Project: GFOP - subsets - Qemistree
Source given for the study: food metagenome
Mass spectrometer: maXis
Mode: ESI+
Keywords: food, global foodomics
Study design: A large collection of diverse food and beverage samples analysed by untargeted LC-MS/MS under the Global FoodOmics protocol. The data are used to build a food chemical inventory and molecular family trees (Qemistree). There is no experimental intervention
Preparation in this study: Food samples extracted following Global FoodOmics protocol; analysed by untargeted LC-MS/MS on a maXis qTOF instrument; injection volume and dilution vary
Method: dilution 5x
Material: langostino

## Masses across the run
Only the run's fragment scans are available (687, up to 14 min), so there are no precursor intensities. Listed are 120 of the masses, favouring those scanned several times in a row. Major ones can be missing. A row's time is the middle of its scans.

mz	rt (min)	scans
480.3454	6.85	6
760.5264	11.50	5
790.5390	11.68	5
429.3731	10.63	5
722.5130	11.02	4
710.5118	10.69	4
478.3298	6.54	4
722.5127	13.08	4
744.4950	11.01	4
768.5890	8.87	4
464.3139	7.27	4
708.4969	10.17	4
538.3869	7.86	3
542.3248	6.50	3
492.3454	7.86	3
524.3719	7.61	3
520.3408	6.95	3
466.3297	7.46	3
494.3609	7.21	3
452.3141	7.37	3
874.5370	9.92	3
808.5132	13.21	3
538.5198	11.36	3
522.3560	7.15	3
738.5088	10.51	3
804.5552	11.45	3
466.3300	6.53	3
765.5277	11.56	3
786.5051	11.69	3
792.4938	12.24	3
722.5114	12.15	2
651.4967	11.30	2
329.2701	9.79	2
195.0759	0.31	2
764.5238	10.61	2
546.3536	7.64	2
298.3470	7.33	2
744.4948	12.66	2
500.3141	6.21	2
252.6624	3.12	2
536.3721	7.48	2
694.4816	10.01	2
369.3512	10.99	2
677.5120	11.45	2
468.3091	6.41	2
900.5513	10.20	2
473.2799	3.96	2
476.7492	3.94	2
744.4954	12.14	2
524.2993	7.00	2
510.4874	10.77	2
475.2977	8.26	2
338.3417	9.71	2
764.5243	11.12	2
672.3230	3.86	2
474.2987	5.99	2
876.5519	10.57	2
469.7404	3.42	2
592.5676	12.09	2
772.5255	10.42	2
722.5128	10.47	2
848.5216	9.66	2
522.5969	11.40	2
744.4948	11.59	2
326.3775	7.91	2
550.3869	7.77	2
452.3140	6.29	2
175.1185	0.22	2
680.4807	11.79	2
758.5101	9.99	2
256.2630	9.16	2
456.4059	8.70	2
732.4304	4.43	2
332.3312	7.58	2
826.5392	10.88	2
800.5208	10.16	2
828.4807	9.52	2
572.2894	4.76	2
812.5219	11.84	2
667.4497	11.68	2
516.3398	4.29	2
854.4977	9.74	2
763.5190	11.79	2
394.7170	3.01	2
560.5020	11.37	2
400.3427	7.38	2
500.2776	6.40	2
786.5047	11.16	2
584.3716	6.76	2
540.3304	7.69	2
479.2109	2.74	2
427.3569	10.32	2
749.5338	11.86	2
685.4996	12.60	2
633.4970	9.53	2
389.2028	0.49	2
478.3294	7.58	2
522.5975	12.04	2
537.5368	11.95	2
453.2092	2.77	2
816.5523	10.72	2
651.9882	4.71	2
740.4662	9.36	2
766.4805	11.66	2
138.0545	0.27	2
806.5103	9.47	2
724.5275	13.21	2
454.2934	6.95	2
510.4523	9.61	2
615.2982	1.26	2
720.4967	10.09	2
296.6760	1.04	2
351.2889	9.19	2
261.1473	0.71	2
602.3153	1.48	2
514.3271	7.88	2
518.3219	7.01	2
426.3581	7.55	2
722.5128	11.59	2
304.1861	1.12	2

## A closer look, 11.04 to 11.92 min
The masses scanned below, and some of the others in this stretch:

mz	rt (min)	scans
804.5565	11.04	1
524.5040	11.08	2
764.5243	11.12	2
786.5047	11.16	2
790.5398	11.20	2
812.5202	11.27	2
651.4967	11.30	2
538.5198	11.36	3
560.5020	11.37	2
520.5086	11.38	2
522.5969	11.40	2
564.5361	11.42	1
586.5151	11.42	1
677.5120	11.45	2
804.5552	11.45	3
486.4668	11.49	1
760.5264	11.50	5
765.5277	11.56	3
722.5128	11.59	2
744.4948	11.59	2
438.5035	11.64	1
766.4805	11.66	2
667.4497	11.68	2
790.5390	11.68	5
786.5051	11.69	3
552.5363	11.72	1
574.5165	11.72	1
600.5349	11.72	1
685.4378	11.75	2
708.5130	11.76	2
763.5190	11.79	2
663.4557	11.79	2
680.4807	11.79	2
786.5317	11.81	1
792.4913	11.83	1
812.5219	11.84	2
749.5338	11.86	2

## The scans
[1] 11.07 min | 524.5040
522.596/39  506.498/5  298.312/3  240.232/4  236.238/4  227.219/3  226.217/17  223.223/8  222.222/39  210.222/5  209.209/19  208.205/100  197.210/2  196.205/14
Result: Assigned ions: 226.217 C14H28NO+, 222.222 C15H28N+, 208.205 C14H26N+. Tentatively the lipid Cer 33:1;O2 (C33H65NO3, [M+H]+).

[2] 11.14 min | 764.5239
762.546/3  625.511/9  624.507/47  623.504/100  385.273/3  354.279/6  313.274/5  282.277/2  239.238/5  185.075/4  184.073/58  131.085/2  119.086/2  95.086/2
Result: The ion is C43H75NO8P+.

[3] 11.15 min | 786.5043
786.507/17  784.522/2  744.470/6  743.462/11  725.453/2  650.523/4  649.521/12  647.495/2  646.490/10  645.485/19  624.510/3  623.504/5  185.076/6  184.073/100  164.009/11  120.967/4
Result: Mass differences fit C2H8NO4P to 645.485. Peaks explained: 743.462 C41H69NaO8P+, 164.009 C2H8NNaO4P+. Ion formula probably C43H74NNaO8P+.

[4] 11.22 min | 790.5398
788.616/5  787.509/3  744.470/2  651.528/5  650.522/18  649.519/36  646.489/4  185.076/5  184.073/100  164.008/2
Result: The ion is C45H77NO8P+.

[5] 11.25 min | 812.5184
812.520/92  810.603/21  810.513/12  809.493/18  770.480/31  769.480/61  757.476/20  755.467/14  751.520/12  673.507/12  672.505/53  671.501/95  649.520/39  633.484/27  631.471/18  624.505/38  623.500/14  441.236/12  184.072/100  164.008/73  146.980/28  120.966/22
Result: Assigned ions: 769.480 C43H71NaO8P+, 757.476 C42H71NaO8P+, 649.520 C43H69O4+, 164.008 C2H8NNaO4P+. The ion is C45H76NNaO8P+. Class: Glycerophospholipids.

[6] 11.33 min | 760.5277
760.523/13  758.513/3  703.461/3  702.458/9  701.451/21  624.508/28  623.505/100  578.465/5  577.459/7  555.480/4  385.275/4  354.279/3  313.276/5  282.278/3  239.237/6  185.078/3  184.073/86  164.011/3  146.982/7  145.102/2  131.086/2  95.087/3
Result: Mass differences fit C3H9N to 701.451. Probably PC O-34:5, C42H76NO7P, as [M+Na]+. A better scan would help confirm this.

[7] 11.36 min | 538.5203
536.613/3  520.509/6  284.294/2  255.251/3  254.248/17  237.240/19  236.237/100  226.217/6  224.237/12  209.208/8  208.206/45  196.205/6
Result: Probably Cer 34:1;O2, C34H67NO3, as [M+H]+. A better scan would help confirm this.

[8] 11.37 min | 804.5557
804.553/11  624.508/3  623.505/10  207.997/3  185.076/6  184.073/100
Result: [M+H]+ of PC 38:7, C46H78NO8P (rule-based lipid annotation).

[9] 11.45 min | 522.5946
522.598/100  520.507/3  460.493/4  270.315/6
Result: The ion is C36H76N+. A better scan would help confirm this.

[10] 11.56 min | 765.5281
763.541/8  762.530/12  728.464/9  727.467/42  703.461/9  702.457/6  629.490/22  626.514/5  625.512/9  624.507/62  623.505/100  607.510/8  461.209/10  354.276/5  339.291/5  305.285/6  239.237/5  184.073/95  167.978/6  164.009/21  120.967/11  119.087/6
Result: Mass differences fit C2H8NO4P to 624.507. Ion formula probably C43H75NO8P+. What was isolated is the M+1 isotope of that ion.

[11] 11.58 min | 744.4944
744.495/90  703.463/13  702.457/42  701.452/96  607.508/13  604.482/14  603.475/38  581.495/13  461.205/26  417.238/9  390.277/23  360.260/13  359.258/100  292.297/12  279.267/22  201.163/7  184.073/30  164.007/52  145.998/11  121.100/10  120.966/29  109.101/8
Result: Mass differences fit C2H8NO4P to 603.475. Ion formula probably C41H72NNaO7P+.

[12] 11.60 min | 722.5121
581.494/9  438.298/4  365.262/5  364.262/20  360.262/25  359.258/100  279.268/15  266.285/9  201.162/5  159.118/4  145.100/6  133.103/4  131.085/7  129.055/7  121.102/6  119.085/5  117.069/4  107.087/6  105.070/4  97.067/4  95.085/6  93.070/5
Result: Likely formula C41H72NO7P ([M+H]+, ion C41H73NO7P+).

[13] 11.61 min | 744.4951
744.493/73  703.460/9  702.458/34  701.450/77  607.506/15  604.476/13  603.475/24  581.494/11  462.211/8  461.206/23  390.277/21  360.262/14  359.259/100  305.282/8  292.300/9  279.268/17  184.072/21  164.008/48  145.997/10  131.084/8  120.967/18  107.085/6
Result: Appears at about the same time as scan 12, and together they fit one molecule, C41H72NO7P, as [M+H]+ there and [M+Na]+ here. That would make the ion C41H72NNaO7P+.

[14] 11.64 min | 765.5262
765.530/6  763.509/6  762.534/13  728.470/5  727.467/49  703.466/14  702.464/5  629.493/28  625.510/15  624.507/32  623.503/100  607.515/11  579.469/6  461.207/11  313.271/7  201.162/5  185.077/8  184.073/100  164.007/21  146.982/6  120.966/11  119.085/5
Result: Ion formula probably C43H75NO8P+. Class: Glycerophospholipids. What was isolated is the M+1 isotope of that ion.

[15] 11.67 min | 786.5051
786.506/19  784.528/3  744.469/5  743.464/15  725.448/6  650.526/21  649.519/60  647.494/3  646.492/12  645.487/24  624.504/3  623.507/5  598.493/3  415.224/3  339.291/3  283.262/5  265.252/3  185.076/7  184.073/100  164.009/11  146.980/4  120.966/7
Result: Mass differences fit C2H8NO4P to 645.487. Ion formula probably C43H74NNaO8P+.

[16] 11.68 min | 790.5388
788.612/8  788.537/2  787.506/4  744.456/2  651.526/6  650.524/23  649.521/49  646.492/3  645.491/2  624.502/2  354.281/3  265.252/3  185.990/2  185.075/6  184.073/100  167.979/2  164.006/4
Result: The ion is C45H77NO8P+.

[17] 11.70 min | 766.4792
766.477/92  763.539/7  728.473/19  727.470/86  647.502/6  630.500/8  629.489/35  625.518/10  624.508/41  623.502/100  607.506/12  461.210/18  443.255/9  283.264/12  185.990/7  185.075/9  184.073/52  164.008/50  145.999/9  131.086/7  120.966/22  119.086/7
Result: By mass alone: 131.086 C10H11+.

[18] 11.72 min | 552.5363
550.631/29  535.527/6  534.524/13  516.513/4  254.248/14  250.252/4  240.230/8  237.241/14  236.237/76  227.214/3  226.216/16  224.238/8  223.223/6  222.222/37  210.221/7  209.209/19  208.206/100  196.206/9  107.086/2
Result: Mass differences fit H2O to 534.524. Assigned product ions: 236.237 C16H30N+, 208.206 C14H26N+. Tentatively the lipid Cer 35:1;O2 (C35H69NO3, [M+H]+).

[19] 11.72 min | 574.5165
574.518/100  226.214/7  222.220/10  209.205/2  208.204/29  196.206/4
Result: Appears at about the same time as scan 18, and the two masses fit one molecule, C35H69NO3, as [M+H]+ there and [M+Na]+ here. Assigned ions: 222.220 C15H28N+, 208.204 C12H27NNa+. Tentatively the lipid Cer 35:1;O2 (C35H69NO3, [M+Na]+).

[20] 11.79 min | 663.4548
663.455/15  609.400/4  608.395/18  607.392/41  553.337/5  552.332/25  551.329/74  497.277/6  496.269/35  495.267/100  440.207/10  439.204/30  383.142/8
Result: Peaks explained: 607.392 C38H56O4P+, 551.329 C34H48O4P+, 495.267 C30H40O4P+, 439.204 C26H32O4P+. [M+H]+ of Tris(2,4-di-tert-butylphenyl)phosphate (C42H63O4P); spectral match. CC(C)(C)c1ccc(OP(=O)(Oc2ccc(C(C)(C)C)cc2C(C)(C)C)Oc2ccc(C(C)(C)C)cc2C(C)(C)C)c(C(C)(C)C)c1

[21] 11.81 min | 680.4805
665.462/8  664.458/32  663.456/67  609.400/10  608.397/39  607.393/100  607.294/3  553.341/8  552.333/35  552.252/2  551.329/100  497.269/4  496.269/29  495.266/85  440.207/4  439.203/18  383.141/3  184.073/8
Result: Elutes with scan 20, and the two masses fit one molecule, C42H63O4P, as [M+H]+ there and [M+NH4]+ here. Likely Tris(2,4-di-tert-butylphenyl)phosphate, CC(C)(C)c1ccc(OP(=O)(Oc2ccc(C(C)(C)C)cc2C(C)(C)C)Oc2ccc(C(C)(C)C)cc2C(C)(C)C)c(C(C)(C)C)c1 (C42H63O4P, [M+NH4]+). Class: Organic phosphoric acids and derivatives.
Chance of each structure for C42H63O4P [M+NH4]+: Tris(2,4-di-tert-butylphenyl)phosphate, CC(C)(C)c1ccc(OP(=O)(Oc2ccc(C(C)(C)C)cc2C(C)(C)C)Oc2ccc(C(C)(C)C)cc2C(C)(C)C)c(C(C)(C)C)c1 0.80; none of these 0.20

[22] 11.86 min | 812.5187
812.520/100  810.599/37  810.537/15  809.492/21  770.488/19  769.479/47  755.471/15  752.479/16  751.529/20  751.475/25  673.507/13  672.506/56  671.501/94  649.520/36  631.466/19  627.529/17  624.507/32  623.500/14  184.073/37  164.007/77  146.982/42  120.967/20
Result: Mass differences fit C2H8NO4P to 671.501. Ion formula probably C45H76NNaO8P+. Class: Glycerophospholipids.

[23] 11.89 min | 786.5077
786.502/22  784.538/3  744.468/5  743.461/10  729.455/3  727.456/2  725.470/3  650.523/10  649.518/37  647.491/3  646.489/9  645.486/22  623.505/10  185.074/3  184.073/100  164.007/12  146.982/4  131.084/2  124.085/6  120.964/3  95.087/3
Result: Mass differences fit C2H8NO4P to 645.486. Ion formula probably C43H74NNaO8P+.

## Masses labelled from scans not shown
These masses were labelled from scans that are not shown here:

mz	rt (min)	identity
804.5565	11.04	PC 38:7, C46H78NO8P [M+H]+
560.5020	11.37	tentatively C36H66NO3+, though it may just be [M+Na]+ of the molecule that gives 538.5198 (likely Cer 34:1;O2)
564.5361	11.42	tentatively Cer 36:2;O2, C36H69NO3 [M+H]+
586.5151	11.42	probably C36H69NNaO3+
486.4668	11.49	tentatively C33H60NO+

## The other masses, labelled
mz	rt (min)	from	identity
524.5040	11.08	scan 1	tentatively Cer 33:1;O2, C33H65NO3 [M+H]+
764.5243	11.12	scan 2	C43H75NO8P+
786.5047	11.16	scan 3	tentatively C43H74NNaO8P+
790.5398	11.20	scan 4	C45H77NO8P+
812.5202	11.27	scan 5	C45H76NNaO8P+
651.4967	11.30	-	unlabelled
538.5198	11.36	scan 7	likely Cer 34:1;O2, C34H67NO3 [M+H]+
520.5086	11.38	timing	probably [M+H-H2O]+ of the molecule that gives 538.5198 (likely Cer 34:1;O2)
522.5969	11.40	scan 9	probably C36H76N+
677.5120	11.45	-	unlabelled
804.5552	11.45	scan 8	PC 38:7, C46H78NO8P [M+H]+
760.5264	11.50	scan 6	likely PC O-34:5, C42H76NO7P [M+Na]+
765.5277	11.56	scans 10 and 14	perhaps an isotope peak of C43H75NO8P+
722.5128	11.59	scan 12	probably C41H72NO7P [M+H]+
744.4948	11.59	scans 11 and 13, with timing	probably [M+Na]+ of the molecule that gives 722.5128 (C41H72NO7P)
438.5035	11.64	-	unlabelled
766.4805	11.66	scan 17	unlabelled
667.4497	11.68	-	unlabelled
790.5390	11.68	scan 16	C45H77NO8P+
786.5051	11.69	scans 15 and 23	tentatively C43H74NNaO8P+
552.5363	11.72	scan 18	tentatively Cer 35:1;O2, C35H69NO3 [M+H]+
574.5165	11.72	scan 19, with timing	probably [M+Na]+ of the molecule that gives 552.5363 (tentatively Cer 35:1;O2)
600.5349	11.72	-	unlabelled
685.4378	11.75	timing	probably [M+Na]+ of the molecule that gives 663.4557 (putatively Tris(2,4-di-tert-butylphenyl)phosphate), usually a lab contaminant
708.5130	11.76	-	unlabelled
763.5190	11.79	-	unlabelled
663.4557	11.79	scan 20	putatively Tris(2,4-di-tert-butylphenyl)phosphate, C42H63O4P [M+H]+, usually a lab contaminant
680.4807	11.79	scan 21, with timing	probably [M+NH4]+ of the molecule that gives 663.4557 (putatively Tris(2,4-di-tert-butylphenyl)phosphate), usually a lab contaminant
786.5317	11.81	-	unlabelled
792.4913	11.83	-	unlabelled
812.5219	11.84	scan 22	tentatively C45H76NNaO8P+
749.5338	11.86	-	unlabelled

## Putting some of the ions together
- At 11.36 min, 2 masses probably come from one molecule, likely Cer 34:1;O2 (C34H67NO3): 538.5198 [M+H]+ and 520.5086 [M+H-H2O]+.
- At 11.59 min, 2 masses probably come from one molecule, C41H72NO7P: 722.5128 [M+H]+ and 744.4948 [M+Na]+.
- At 11.72 min, 2 masses probably come from one molecule, tentatively Cer 35:1;O2 (C35H69NO3): 552.5363 [M+H]+ and 574.5165 [M+Na]+.
- At 11.79 min, 3 masses probably come from one molecule, putatively Tris(2,4-di-tert-butylphenyl)phosphate (C42H63O4P), usually a lab contaminant: 663.4557 [M+H]+, 685.4378 [M+Na]+ and 680.4807 [M+NH4]+.